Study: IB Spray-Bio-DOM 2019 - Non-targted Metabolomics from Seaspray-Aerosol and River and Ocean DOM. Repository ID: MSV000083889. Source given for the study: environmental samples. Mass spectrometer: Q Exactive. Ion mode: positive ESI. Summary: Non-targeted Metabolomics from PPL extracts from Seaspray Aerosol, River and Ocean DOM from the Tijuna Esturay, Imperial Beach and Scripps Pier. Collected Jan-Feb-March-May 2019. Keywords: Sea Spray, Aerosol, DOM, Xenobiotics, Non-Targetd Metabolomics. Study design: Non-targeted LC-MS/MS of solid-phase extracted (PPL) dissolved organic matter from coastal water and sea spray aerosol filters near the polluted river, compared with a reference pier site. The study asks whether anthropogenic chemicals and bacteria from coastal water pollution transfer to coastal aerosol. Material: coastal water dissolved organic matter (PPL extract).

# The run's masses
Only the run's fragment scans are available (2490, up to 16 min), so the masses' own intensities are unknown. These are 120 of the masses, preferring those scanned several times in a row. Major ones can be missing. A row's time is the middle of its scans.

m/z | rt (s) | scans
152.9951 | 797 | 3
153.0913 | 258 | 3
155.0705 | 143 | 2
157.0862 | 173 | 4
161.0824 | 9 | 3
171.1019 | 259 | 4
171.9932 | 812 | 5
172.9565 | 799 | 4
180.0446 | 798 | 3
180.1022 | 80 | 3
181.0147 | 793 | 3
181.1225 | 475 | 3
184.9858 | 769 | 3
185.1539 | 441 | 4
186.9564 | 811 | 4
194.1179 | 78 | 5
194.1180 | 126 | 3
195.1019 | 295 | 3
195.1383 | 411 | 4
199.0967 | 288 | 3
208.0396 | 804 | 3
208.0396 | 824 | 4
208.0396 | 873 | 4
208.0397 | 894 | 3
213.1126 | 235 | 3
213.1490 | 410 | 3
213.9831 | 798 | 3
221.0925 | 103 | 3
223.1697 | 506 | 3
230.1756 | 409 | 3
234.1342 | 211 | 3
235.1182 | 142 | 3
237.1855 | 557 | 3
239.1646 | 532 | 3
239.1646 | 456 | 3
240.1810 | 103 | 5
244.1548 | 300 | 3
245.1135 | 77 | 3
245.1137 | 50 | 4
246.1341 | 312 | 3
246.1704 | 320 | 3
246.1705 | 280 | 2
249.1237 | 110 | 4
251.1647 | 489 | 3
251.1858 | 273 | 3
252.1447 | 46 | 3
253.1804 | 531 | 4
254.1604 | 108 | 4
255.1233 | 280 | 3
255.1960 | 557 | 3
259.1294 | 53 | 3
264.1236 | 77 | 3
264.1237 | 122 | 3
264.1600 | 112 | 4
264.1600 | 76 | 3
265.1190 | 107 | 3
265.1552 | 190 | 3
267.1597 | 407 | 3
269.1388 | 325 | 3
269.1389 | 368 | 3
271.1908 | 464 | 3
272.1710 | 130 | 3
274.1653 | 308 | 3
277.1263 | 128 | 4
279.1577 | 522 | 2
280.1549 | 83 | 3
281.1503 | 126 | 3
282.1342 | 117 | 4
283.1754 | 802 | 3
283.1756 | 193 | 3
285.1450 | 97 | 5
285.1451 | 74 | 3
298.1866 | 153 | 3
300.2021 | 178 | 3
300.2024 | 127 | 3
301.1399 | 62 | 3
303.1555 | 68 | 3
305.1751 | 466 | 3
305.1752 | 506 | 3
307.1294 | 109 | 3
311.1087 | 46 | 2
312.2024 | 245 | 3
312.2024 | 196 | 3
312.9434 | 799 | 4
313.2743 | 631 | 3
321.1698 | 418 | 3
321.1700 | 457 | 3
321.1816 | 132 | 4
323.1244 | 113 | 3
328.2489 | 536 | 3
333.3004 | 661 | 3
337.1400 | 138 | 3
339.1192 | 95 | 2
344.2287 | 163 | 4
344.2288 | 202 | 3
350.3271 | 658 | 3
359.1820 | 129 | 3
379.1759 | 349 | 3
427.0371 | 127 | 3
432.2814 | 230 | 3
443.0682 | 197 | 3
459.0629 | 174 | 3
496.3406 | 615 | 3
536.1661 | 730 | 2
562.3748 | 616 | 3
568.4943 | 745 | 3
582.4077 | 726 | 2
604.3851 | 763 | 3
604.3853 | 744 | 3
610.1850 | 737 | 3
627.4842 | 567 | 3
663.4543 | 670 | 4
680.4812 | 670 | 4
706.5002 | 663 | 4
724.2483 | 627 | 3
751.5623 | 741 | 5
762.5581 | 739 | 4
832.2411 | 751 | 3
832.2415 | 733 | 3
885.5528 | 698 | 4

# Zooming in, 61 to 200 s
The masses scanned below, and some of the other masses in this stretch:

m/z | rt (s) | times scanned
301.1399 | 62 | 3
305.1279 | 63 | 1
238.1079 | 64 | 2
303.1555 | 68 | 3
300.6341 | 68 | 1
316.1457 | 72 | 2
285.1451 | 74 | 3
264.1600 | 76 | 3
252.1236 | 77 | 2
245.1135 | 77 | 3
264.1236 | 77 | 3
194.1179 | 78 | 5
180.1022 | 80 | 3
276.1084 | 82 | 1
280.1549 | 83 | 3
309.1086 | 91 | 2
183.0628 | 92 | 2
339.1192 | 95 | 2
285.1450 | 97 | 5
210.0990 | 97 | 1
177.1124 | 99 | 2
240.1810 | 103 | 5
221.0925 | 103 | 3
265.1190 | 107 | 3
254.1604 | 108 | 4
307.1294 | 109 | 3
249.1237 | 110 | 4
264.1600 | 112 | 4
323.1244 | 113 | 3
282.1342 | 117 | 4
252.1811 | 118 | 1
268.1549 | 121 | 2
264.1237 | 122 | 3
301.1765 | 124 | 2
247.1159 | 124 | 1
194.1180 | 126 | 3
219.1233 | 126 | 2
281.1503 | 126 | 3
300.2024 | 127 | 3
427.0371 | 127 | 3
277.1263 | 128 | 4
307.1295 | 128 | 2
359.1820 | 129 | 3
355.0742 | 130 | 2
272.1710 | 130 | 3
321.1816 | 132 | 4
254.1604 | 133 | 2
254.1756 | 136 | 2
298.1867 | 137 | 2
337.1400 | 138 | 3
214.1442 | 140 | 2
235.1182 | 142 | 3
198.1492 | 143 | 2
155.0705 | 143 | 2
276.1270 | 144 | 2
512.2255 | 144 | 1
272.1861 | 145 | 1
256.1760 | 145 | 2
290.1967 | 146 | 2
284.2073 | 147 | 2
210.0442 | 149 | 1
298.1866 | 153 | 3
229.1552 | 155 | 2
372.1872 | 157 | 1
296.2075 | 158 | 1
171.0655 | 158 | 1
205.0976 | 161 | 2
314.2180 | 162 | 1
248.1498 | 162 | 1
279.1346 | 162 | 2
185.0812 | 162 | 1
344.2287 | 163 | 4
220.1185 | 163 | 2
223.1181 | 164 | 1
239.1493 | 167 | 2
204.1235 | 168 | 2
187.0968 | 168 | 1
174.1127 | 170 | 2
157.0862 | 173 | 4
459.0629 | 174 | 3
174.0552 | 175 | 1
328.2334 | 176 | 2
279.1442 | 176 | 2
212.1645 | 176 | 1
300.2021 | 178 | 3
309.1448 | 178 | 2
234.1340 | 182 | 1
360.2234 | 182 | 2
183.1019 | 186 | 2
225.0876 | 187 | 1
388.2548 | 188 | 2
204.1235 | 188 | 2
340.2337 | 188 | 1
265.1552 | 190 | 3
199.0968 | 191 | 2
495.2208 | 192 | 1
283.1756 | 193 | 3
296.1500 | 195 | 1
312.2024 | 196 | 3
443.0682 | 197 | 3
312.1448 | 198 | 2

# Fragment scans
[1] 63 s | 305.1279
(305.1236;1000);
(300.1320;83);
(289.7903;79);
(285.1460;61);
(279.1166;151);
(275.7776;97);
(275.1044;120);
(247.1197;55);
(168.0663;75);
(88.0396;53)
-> Small ions: 168.0663 C8H10NO3+, 88.0396 C3H6NO2+.

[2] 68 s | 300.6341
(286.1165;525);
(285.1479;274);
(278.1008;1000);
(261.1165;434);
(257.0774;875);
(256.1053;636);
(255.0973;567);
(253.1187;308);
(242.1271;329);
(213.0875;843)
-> No confident match or formula.

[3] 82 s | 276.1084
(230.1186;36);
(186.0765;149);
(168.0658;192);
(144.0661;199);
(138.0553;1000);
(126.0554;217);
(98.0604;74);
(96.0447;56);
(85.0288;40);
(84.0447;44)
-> Likely N-Acetylmuramic Acid, CC(=O)NC1C(O)OC(CO)C(O)C1OC(C)C(=O)O (C11H19NO8, [M+H-H2O]+). (p = 0.77).
Peak assignments: m/z 84.0447 C4H6NO+; m/z 85.0288 C4H5O2+; m/z 96.0447 C5H6NO+; m/z 98.0604 C5H8NO+; m/z 126.0554 C6H8NO2+; m/z 138.0553 C7H8NO2+; m/z 144.0661 C6H10NO3+; m/z 168.0658 C8H10NO3+; m/z 186.0765 C8H12NO4+
Candidates, with the chance of each: N-Acetylmuramic Acid, CC(=O)NC1C(O)OC(CO)C(O)C1OC(C)C(=O)O as [M+H-H2O]+: 0.77; CC(O)=NC1C2OCC(O2)C(O)C1OC(C)C(=O)O as [M+H]+: 0.13; none of these: 0.10

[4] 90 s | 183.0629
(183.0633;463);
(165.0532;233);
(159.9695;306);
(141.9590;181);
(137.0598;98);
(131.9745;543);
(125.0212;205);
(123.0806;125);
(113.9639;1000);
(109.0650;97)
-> Ion C7H12NaO4+, likely [M+Na]+ of C7H12O4; structure open. Much of the strong signal is not assigned to this ion.

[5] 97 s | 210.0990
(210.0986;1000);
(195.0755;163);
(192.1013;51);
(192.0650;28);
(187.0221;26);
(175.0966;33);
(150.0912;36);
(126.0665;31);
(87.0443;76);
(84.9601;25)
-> Ion C8H12N5O2+, likely [M+H]+ of C8H11N5O2; structure open. (p = 0.83).
Peak assignments: m/z 87.0443 C4H7O2+; m/z 126.0665 C5H8N3O+; m/z 150.0912 C7H10N4+•; m/z 192.0650 C8H8N4O2+•; m/z 195.0755 C7H9N5O2+•; m/z 210.0986 C8H12N5O2+ precursor
Candidates for C8H11N5O2 [M+H]+, with the chance of each: 8-Aminocaffeine, Cn1c(=O)c2c(nc(N)n2C)n(C)c1=O: 0.07; 8-hydroxy-6-imino-1,3,9-trimethylpurin-2-one, Cn1c(=N)c2nc(O)n(C)c2n(C)c1=O: 0.05; 2-amino-6-methoxy-7,9-dimethylpurin-8-one, COc1nc(N)nc2c1n(C)c(=O)n2C: 0.04; none of these: 0.84

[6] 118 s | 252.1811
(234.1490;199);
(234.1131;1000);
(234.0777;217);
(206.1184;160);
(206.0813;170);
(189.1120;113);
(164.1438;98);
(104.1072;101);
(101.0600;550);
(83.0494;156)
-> Small ions: 104.1072 C5H14NO+.

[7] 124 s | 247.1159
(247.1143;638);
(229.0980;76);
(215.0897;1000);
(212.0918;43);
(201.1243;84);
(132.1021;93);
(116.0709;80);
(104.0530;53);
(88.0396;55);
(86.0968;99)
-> Mass differences fit CH4O to 215.0897. Small ions: 116.0709 C5H10NO2+, 88.0396 C3H6NO2+, 86.0968 C5H12N+.

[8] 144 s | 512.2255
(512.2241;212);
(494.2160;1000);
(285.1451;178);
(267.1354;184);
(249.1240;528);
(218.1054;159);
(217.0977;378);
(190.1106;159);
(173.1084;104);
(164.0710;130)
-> Mass differences fit H2O to 494.2160.

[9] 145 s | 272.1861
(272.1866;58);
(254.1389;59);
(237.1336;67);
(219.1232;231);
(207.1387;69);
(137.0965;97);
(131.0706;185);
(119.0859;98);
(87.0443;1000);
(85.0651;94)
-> Best ion formula, uncertain: C14H26NO4+. (p = 0.82).
Peak assignments: m/z 85.0651 C5H9O+; m/z 87.0443 C4H7O2+; m/z 119.0859 C9H11+; m/z 131.0706 C6H11O3+; m/z 137.0965 C9H13O+; m/z 207.1387 C13H19O2+; m/z 272.1866 C14H26NO4+ precursor

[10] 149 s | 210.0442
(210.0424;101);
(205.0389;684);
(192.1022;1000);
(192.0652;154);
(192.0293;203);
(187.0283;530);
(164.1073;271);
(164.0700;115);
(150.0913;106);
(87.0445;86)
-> Small ions: 87.0445 C4H7O2+.

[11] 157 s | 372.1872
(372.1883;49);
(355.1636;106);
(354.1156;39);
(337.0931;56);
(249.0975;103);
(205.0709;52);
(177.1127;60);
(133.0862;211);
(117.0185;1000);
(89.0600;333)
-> Ion C14H30NO10+, likely [M+NH4]+ of C14H26O10; structure open. (p = 0.86).
Peak assignments: m/z 89.0600 C4H9O2+; m/z 117.0185 C4H5O4+; m/z 133.0862 C6H13O3+; m/z 177.1127 C8H17O4+; m/z 372.1883 C14H30NO10+ precursor
Candidates for C14H26O10 [M+NH4]+, with the chance of each: O=C(O)C(=O)OCCOCCOCCOCCOCCOCCO (in silico): 0.22; none of these: 0.78

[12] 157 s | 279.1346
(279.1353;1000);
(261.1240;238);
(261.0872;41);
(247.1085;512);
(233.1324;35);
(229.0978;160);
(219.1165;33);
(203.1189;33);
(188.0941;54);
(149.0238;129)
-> The ion is C14H19N2O4+. (p = 0.97).
Peak assignments: m/z 149.0238 C8H5O3+; m/z 188.0941 C11H12N2O+•; m/z 203.1189 C12H15N2O+; m/z 229.0978 C13H13N2O2+; m/z 247.1085 C13H15N2O3+; m/z 261.1240 C14H17N2O3+; m/z 279.1353 C14H19N2O4+ precursor

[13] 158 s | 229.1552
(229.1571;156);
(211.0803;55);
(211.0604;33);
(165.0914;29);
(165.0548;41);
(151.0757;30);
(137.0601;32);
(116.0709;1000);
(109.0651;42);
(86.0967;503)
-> Ion C11H21N2O3+, likely [M+H]+ of C11H20N2O3; structure open. (p = 0.95).
Peak assignments: m/z 86.0967 C5H12N+; m/z 109.0651 C7H9O+; m/z 116.0709 C5H10NO2+; m/z 229.1571 C11H21N2O3+ precursor
Candidates for C11H20N2O3 [M+H]+, with the chance of each: Leucylproline, CC(C)CC(N)C(=O)N1CCCC1C(=O)O: 0.12; H-Ile-Pro-OH, CCC(C)C(N)C(=O)N1CCCC1C(=O)O: 0.11; none of these: 0.77

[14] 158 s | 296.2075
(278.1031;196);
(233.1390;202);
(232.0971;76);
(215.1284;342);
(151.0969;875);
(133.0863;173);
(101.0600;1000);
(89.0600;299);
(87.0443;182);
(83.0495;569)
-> Ion C13H30NO6+, likely [M+NH4]+ of C13H26O6; structure open. (p = 0.95).
Peak assignments: m/z 83.0495 C5H7O+; m/z 87.0443 C4H7O2+; m/z 89.0600 C4H9O2+; m/z 101.0600 C5H9O2+; m/z 133.0863 C6H13O3+; m/z 151.0969 C6H15O4+; m/z 215.1284 C11H19O4+; m/z 233.1390 C11H21O5+

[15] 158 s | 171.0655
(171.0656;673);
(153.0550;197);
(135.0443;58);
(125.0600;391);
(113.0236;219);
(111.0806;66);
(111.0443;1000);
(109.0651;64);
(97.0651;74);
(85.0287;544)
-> The ion is C8H11O4+. This scan alone may not settle the call. (p = 0.98).
Peak assignments: m/z 85.0287 C4H5O2+; m/z 97.0651 C6H9O+; m/z 109.0651 C7H9O+; m/z 111.0443 C6H7O2+; m/z 113.0236 C5H5O3+; m/z 125.0600 C7H9O2+; m/z 135.0443 C8H7O2+; m/z 153.0550 C8H9O3+; m/z 171.0656 C8H11O4+ precursor

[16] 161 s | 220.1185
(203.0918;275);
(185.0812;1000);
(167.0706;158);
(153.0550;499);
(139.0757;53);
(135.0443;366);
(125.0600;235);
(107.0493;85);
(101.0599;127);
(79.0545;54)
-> Ion C9H18NO5+, likely [M+NH4]+ of C9H14O5; structure open. (p = 0.99).
Peak assignments: m/z 79.0545 C6H7+; m/z 101.0599 C5H9O2+; m/z 107.0493 C7H7O+; m/z 125.0600 C7H9O2+; m/z 135.0443 C8H7O2+; m/z 139.0757 C8H11O2+; m/z 153.0550 C8H9O3+; m/z 167.0706 C9H11O3+; m/z 185.0812 C9H13O4+; m/z 203.0918 C9H15O5+

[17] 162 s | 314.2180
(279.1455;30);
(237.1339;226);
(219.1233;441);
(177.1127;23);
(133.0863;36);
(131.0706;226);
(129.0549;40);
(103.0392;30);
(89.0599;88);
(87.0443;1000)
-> The ion is C13H32NO7+. This ion alone may not settle the call. (p = 0.96).
Peak assignments: m/z 87.0443 C4H7O2+; m/z 89.0599 C4H9O2+; m/z 131.0706 C6H11O3+; m/z 219.1233 C10H19O5+; m/z 237.1339 C10H21O6+

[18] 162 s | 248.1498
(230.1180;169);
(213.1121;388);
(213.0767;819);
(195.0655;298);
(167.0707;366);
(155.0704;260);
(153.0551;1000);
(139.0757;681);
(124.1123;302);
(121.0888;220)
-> The ion is C11H22NO5+. (p = 1.00).
Peak assignments: m/z 139.0757 C8H11O2+; m/z 153.0551 C8H9O3+; m/z 155.0704 C8H11O3+; m/z 167.0707 C9H11O3+; m/z 213.1121 C11H17O4+

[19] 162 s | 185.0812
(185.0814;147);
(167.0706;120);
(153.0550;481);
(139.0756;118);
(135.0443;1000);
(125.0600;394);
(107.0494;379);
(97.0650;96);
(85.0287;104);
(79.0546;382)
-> Appears at about the same time as scan 16, and the two masses fit one molecule, C9H14O5, as [M+NH4]+ there and [M+H-H2O]+ here. The ion is then C9H13O4+.
Peak assignments: m/z 79.0546 C6H7+; m/z 85.0287 C4H5O2+; m/z 97.0650 C6H9O+; m/z 107.0494 C7H7O+; m/z 125.0600 C7H9O2+; m/z 135.0443 C8H7O2+; m/z 139.0756 C8H11O2+; m/z 153.0550 C8H9O3+; m/z 167.0706 C9H11O3+; m/z 185.0814 C9H13O4+ precursor

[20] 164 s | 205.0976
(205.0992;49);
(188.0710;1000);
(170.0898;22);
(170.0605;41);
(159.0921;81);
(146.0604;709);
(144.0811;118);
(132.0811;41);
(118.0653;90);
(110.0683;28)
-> Neutral formula C11H12N2O2 ([M+H]+); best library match Tryptophan, SMILES NC(Cc1c[nH]c2ccccc12)C(=O)O. Could also be O=C(O)CNCc1c[nH]c2ccccc12.
Peak assignments: m/z 118.0653 C8H8N+; m/z 132.0811 C9H10N+; m/z 144.0811 C10H10N+; m/z 146.0604 C9H8NO+; m/z 159.0921 C10H11N2+; m/z 170.0605 C11H8NO+; m/z 188.0710 C11H10NO2+; m/z 205.0992 C11H13N2O2+ precursor

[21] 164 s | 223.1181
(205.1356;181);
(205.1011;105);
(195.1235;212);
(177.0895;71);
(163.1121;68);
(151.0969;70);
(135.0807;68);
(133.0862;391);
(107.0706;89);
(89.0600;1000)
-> Ion C9H19O6+, likely [M+H]+ of C9H18O6; structure open. (p = 0.91).
Peak assignments: m/z 89.0600 C4H9O2+; m/z 107.0706 C4H11O3+; m/z 133.0862 C6H13O3+; m/z 151.0969 C6H15O4+; m/z 195.1235 C8H19O5+
Candidates for C9H18O6 [M+H]+, with the chance of each: 2-[2-[2-(2-hydroxyethoxy)ethoxy]ethoxy]ethyl formate, O=COCCOCCOCCOCCO: 0.52; none of these: 0.48

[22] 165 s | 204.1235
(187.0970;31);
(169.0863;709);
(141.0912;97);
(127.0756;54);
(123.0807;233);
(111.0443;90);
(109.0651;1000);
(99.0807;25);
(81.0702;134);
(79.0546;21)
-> The ion is C9H18NO4+. (p = 1.00).
Peak assignments: m/z 81.0702 C6H9+; m/z 109.0651 C7H9O+; m/z 111.0443 C6H7O2+; m/z 127.0756 C7H11O2+; m/z 141.0912 C8H13O2+; m/z 169.0863 C9H13O3+

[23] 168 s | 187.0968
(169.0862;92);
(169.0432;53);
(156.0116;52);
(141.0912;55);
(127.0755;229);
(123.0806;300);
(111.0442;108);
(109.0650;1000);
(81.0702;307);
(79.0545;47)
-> The ion is C9H15O4+. (p = 1.00).
Peak assignments: m/z 79.0545 C6H7+; m/z 81.0702 C6H9+; m/z 109.0650 C7H9O+; m/z 111.0442 C6H7O2+; m/z 127.0755 C7H11O2+; m/z 141.0912 C8H13O2+; m/z 169.0862 C9H13O3+

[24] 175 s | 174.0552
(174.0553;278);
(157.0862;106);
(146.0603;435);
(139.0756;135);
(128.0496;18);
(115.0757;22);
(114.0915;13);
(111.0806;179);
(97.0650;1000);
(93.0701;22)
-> Ion C10H8NO2+, likely [M+H]+ of C10H7NO2; structure open. Much of the strong signal is not assigned to this ion.

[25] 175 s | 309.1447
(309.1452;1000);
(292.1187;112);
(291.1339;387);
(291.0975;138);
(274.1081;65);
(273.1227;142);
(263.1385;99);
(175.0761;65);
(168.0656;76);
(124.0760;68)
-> The ion is C15H21N2O5+. (p = 0.99).
Peak assignments: m/z 124.0760 C7H10NO+; m/z 168.0656 C8H10NO3+; m/z 175.0761 C11H11O2+; m/z 274.1081 C15H16NO4+; m/z 291.1339 C15H19N2O4+; m/z 292.1187 C15H18NO5+; m/z 309.1452 C15H21N2O5+ precursor

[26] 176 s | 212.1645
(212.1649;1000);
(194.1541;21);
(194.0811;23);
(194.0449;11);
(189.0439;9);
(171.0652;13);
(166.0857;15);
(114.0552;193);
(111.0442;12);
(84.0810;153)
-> Best ion formula, uncertain: C12H22NO2+. (p = 0.64).
Peak assignments: m/z 84.0810 C5H10N+; m/z 111.0442 C6H7O2+; m/z 114.0552 C5H8NO2+; m/z 194.1541 C12H20NO+; m/z 212.1649 C12H22NO2+ precursor

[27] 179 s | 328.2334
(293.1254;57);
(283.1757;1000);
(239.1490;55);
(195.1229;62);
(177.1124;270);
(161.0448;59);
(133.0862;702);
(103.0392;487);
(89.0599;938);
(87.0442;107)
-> Ion C14H34NO7+, likely [M+NH4]+ of C14H30O7; structure open. (p = 0.90).
Peak assignments: m/z 87.0442 C4H7O2+; m/z 89.0599 C4H9O2+; m/z 103.0392 C4H7O3+; m/z 133.0862 C6H13O3+; m/z 161.0448 C6H9O5+; m/z 177.1124 C8H17O4+; m/z 195.1229 C8H19O5+; m/z 239.1490 C10H23O6+; m/z 283.1757 C12H27O7+

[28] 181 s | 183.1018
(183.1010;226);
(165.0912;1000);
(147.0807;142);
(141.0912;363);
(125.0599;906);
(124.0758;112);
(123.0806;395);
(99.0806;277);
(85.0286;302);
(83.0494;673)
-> Ion C10H15O3+, likely [M+H]+ of C10H14O3; structure open. (p = 0.95).
Peak assignments: m/z 83.0494 C5H7O+; m/z 85.0286 C4H5O2+; m/z 99.0806 C6H11O+; m/z 125.0599 C7H9O2+; m/z 141.0912 C8H13O2+; m/z 147.0807 C10H11O+; m/z 165.0912 C10H13O2+; m/z 183.1010 C10H15O3+ precursor
Candidates for C10H14O3 [M+H]+, with the chance of each: 2-acetyl-5,5-dimethylcyclohexane-1,3-dione, CC(=O)C1C(=O)CC(C)(C)CC1=O: 0.07; 2-acetyl-5-ethylcyclohexane-1,3-dione, CCC1CC(=O)C(C(C)=O)C(=O)C1: 0.04; none of these: 0.89

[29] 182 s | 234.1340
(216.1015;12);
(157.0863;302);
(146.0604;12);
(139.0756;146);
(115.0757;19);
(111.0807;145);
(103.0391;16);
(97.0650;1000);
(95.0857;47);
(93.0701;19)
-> Ion C10H20NO5+, likely [M+NH4]+ of C10H16O5; structure open. (p = 0.97).
Peak assignments: m/z 95.0857 C7H11+; m/z 97.0650 C6H9O+; m/z 111.0807 C7H11O+; m/z 139.0756 C8H11O2+; m/z 157.0863 C8H13O3+

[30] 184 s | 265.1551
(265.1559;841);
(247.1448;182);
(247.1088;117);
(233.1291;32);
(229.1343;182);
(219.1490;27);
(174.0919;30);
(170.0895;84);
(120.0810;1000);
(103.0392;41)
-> The ion is C14H21N2O3+. (p = 1.00).
Peak assignments: m/z 103.0392 C4H7O3+; m/z 120.0810 C8H10N+; m/z 229.1343 C14H17N2O+; m/z 247.1448 C14H19N2O2+; m/z 265.1559 C14H21N2O3+ precursor

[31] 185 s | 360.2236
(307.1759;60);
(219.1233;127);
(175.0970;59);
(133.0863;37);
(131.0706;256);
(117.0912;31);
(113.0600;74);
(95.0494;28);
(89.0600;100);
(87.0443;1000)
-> The ion is C14H34NO9+. This ion alone may not settle the call. (p = 0.93).
Peak assignments: m/z 87.0443 C4H7O2+; m/z 89.0600 C4H9O2+; m/z 113.0600 C6H9O2+; m/z 131.0706 C6H11O3+; m/z 175.0970 C8H15O4+; m/z 307.1759 C14H27O7+

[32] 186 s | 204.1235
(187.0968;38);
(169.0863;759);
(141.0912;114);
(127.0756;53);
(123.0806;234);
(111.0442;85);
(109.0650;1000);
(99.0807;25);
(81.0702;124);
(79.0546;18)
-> The ion is C9H18NO4+. (p = 1.00).
Peak assignments: m/z 81.0702 C6H9+; m/z 109.0650 C7H9O+; m/z 111.0442 C6H7O2+; m/z 127.0756 C7H11O2+; m/z 141.0912 C8H13O2+; m/z 169.0863 C9H13O3+

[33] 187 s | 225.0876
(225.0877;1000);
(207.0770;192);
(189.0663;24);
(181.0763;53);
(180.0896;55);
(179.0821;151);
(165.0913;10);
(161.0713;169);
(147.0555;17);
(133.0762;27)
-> Ion C10H13N2O4+, likely [M+H]+ of C10H12N2O4; structure open. (p = 0.93).
Peak assignments: m/z 133.0762 C8H9N2+; m/z 147.0555 C8H7N2O+; m/z 161.0713 C9H9N2O+; m/z 179.0821 C9H11N2O2+; m/z 180.0896 C9H12N2O2+•; m/z 189.0663 C10H9N2O2+; m/z 207.0770 C10H11N2O3+; m/z 225.0877 C10H13N2O4+ precursor
Candidates for C10H12N2O4 [M+H]+, with the chance of each: 3-[5-(2-carboxyethyl)pyrazin-2-yl]propanoic acid, O=C(O)CCc1cnc(CCC(=O)O)cn1: 0.23; none of these: 0.77

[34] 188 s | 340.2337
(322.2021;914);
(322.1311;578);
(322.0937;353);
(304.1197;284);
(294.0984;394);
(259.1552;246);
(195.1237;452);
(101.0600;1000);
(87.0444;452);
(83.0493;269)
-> Best ion formula, uncertain: C15H34NO7+. This spectrum alone may not be enough to confirm it.

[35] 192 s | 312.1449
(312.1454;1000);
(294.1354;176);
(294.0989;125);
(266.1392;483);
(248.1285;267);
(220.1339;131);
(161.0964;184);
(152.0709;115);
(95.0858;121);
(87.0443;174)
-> Ion C15H22NO6+, likely [M+H]+ of C15H21NO6; structure open. (p = 0.97).
Peak assignments: m/z 87.0443 C4H7O2+; m/z 95.0858 C7H11+; m/z 152.0709 C8H10NO2+; m/z 161.0964 C11H13O+; m/z 220.1339 C13H18NO2+; m/z 248.1285 C14H18NO3+; m/z 266.1392 C14H20NO4+; m/z 312.1454 C15H22NO6+ precursor
Candidates for C15H21NO6 [M+H]+, with the chance of each: Domoic acid, CC(=CC=CC(C)C(=O)O)C1CNC(C(=O)O)C1CC(=O)O: 0.11; none of these: 0.89

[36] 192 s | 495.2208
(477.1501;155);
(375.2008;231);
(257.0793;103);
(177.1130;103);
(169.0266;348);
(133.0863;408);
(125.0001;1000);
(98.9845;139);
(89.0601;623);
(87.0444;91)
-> Ion C18H40O13P+, likely [M+H]+ of C18H39O13P; structure open. (p = 0.94). Class: Organic phosphoric acids and derivatives.
Peak assignments: m/z 87.0444 C4H7O2+; m/z 89.0601 C4H9O2+; m/z 98.9845 H4O4P+; m/z 125.0001 C2H6O4P+; m/z 133.0863 C6H13O3+; m/z 169.0266 C4H10O5P+; m/z 177.1130 C8H17O4+; m/z 257.0793 C8H18O7P+
Candidates for C18H39O13P [M+H]+, with the chance of each: O=P(O)(O)OCCOCCOCCOCCOCCOCCOCCOCCOCCO (in silico): 0.19; tris[2-[2-(2-hydroxyethoxy)ethoxy]ethyl] phosphate, O=P(OCCOCCOCCO)(OCCOCCOCCO)OCCOCCOCCO: 0.05; none of these: 0.76

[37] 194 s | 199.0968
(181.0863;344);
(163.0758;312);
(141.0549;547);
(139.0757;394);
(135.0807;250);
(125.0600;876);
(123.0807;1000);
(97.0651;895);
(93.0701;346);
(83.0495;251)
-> Ion C10H15O4+, likely [M+H]+ of C10H14O4; structure open. (p = 0.84).
Peak assignments: m/z 83.0495 C5H7O+; m/z 93.0701 C7H9+; m/z 97.0651 C6H9O+; m/z 125.0600 C7H9O2+; m/z 135.0807 C9H11O+; m/z 139.0757 C8H11O2+; m/z 141.0549 C7H9O3+; m/z 163.0758 C10H11O2+; m/z 181.0863 C10H13O3+

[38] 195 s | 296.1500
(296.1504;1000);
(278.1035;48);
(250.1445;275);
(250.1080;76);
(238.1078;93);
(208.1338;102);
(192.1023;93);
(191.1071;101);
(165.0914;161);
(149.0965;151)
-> Ion C15H22NO5+, likely [M+H]+ of C15H21NO5; structure open. (p = 0.90).
Peak assignments: m/z 149.0965 C10H13O+; m/z 165.0914 C10H13O2+; m/z 191.1071 C12H15O2+; m/z 192.1023 C11H14NO2+; m/z 208.1338 C12H18NO2+; m/z 238.1078 C12H16NO4+; m/z 250.1080 C13H16NO4+; m/z 250.1445 C14H20NO3+; m/z 296.1504 C15H22NO5+ precursor

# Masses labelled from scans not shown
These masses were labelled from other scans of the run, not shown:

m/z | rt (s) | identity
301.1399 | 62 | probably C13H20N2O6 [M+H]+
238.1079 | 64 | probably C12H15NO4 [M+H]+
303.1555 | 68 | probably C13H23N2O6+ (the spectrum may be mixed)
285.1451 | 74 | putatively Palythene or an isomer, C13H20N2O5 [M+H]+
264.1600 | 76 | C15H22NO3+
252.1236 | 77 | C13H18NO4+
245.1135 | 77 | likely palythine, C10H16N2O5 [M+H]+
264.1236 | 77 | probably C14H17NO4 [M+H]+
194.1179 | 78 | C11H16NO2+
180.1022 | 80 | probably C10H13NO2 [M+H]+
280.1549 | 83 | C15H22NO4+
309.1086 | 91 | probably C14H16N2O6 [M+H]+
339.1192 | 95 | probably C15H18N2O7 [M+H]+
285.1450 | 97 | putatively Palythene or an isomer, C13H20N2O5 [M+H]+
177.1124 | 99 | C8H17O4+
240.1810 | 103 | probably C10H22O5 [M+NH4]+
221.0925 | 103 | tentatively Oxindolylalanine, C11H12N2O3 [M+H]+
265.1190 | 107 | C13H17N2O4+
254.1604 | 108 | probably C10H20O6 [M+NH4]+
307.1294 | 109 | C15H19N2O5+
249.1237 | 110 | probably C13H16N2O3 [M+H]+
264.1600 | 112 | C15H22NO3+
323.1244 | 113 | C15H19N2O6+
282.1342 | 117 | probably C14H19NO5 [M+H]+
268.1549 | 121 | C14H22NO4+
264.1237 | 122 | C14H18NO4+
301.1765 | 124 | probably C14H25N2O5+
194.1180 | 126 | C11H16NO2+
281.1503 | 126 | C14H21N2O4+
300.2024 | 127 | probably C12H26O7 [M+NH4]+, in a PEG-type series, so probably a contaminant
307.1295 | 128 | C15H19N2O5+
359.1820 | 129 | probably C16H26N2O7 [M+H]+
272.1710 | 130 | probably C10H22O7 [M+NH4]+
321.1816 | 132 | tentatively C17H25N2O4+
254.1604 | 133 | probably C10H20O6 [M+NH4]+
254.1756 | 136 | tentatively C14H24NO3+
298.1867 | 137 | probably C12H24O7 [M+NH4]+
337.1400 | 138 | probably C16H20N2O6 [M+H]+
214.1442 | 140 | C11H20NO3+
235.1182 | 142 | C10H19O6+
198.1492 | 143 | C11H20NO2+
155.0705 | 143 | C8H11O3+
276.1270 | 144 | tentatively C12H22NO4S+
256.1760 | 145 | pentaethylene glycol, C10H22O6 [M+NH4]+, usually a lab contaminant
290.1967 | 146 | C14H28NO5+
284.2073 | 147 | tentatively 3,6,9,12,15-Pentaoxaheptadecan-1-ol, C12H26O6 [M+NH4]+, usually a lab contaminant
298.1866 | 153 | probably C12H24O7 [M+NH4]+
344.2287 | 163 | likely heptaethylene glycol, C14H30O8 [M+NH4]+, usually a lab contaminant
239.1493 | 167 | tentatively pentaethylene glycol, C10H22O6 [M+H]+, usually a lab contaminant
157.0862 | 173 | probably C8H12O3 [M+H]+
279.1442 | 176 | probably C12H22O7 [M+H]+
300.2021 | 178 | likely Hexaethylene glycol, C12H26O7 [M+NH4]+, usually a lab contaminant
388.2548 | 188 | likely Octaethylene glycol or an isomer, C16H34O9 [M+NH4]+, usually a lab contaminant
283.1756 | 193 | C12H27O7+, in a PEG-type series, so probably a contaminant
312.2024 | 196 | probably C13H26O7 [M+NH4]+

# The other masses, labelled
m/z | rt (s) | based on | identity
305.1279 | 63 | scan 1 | not assigned
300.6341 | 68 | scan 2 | not assigned
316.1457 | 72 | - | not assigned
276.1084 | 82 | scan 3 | likely N-Acetylmuramic Acid, C11H19NO8 [M+H-H2O]+
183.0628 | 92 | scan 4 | probably C7H12O4 [M+Na]+ (the spectrum may be mixed)
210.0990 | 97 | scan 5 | probably C8H11N5O2 [M+H]+
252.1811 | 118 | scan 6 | not assigned
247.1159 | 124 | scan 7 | not assigned
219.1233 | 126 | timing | probably [M+H-2H2O]+ of the molecule that gives 272.1710 (C10H22O7)
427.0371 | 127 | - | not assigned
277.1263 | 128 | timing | probably [M+Na]+ of the molecule that gives 272.1710 (C10H22O7)
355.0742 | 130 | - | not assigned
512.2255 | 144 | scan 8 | not assigned
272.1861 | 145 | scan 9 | tentatively C14H26NO4+
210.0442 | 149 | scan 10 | not assigned
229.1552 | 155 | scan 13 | probably C11H20N2O3 [M+H]+
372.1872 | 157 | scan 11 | probably C14H26O10 [M+NH4]+
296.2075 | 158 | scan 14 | probably C13H26O6 [M+NH4]+
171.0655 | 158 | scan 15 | probably C8H11O4+
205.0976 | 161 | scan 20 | putatively Tryptophan or an isomer, C11H12N2O2 [M+H]+
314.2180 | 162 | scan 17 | probably C13H32NO7+
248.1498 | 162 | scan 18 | C11H22NO5+
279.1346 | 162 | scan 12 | C14H19N2O4+
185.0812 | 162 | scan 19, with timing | probably [M+H-H2O]+ of the molecule that gives 220.1185 (C9H14O5)
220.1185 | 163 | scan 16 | probably C9H14O5 [M+NH4]+
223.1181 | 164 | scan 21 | probably C9H18O6 [M+H]+
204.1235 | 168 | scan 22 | C9H18NO4+
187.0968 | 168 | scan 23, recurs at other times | C9H15O4+ (perhaps background, or a peak's tail)
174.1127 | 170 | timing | probably [M+NH4]+ of the molecule that gives 157.0862 (C8H12O3)
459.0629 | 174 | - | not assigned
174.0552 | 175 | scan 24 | probably C10H7NO2 [M+H]+ (the spectrum may be mixed)
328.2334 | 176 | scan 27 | probably C14H30O7 [M+NH4]+, in a PEG-type series, so probably a contaminant
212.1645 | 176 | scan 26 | tentatively C12H22NO2+
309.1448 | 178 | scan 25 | C15H21N2O5+
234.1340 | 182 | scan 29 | probably C10H16O5 [M+NH4]+
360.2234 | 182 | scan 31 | probably C14H34NO9+
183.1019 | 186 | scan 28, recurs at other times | probably C10H14O3 [M+H]+ (perhaps background, or a peak's tail)
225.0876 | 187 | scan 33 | probably C10H12N2O4 [M+H]+
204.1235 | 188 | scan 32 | C9H18NO4+
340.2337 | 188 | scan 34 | tentatively C15H34NO7+
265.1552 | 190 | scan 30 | C14H21N2O3+
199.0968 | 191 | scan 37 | probably C10H14O4 [M+H]+
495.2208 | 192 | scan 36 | probably C18H39O13P [M+H]+
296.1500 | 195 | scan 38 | probably C15H21NO5 [M+H]+
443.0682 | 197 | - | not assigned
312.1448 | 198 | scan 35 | probably C15H21NO6 [M+H]+

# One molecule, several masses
- At 130 s, 3 masses probably come from one molecule, C10H22O7: 272.1710 [M+NH4]+, 277.1263 [M+Na]+ and 219.1233 [M+H-2H2O]+.
- At 163 s, 2 masses probably come from one molecule, C9H14O5: 220.1185 [M+NH4]+ and 185.0812 [M+H-H2O]+.
- At 173 s, 2 masses probably come from one molecule, C8H12O3: 157.0862 [M+H]+ and 174.1127 [M+NH4]+.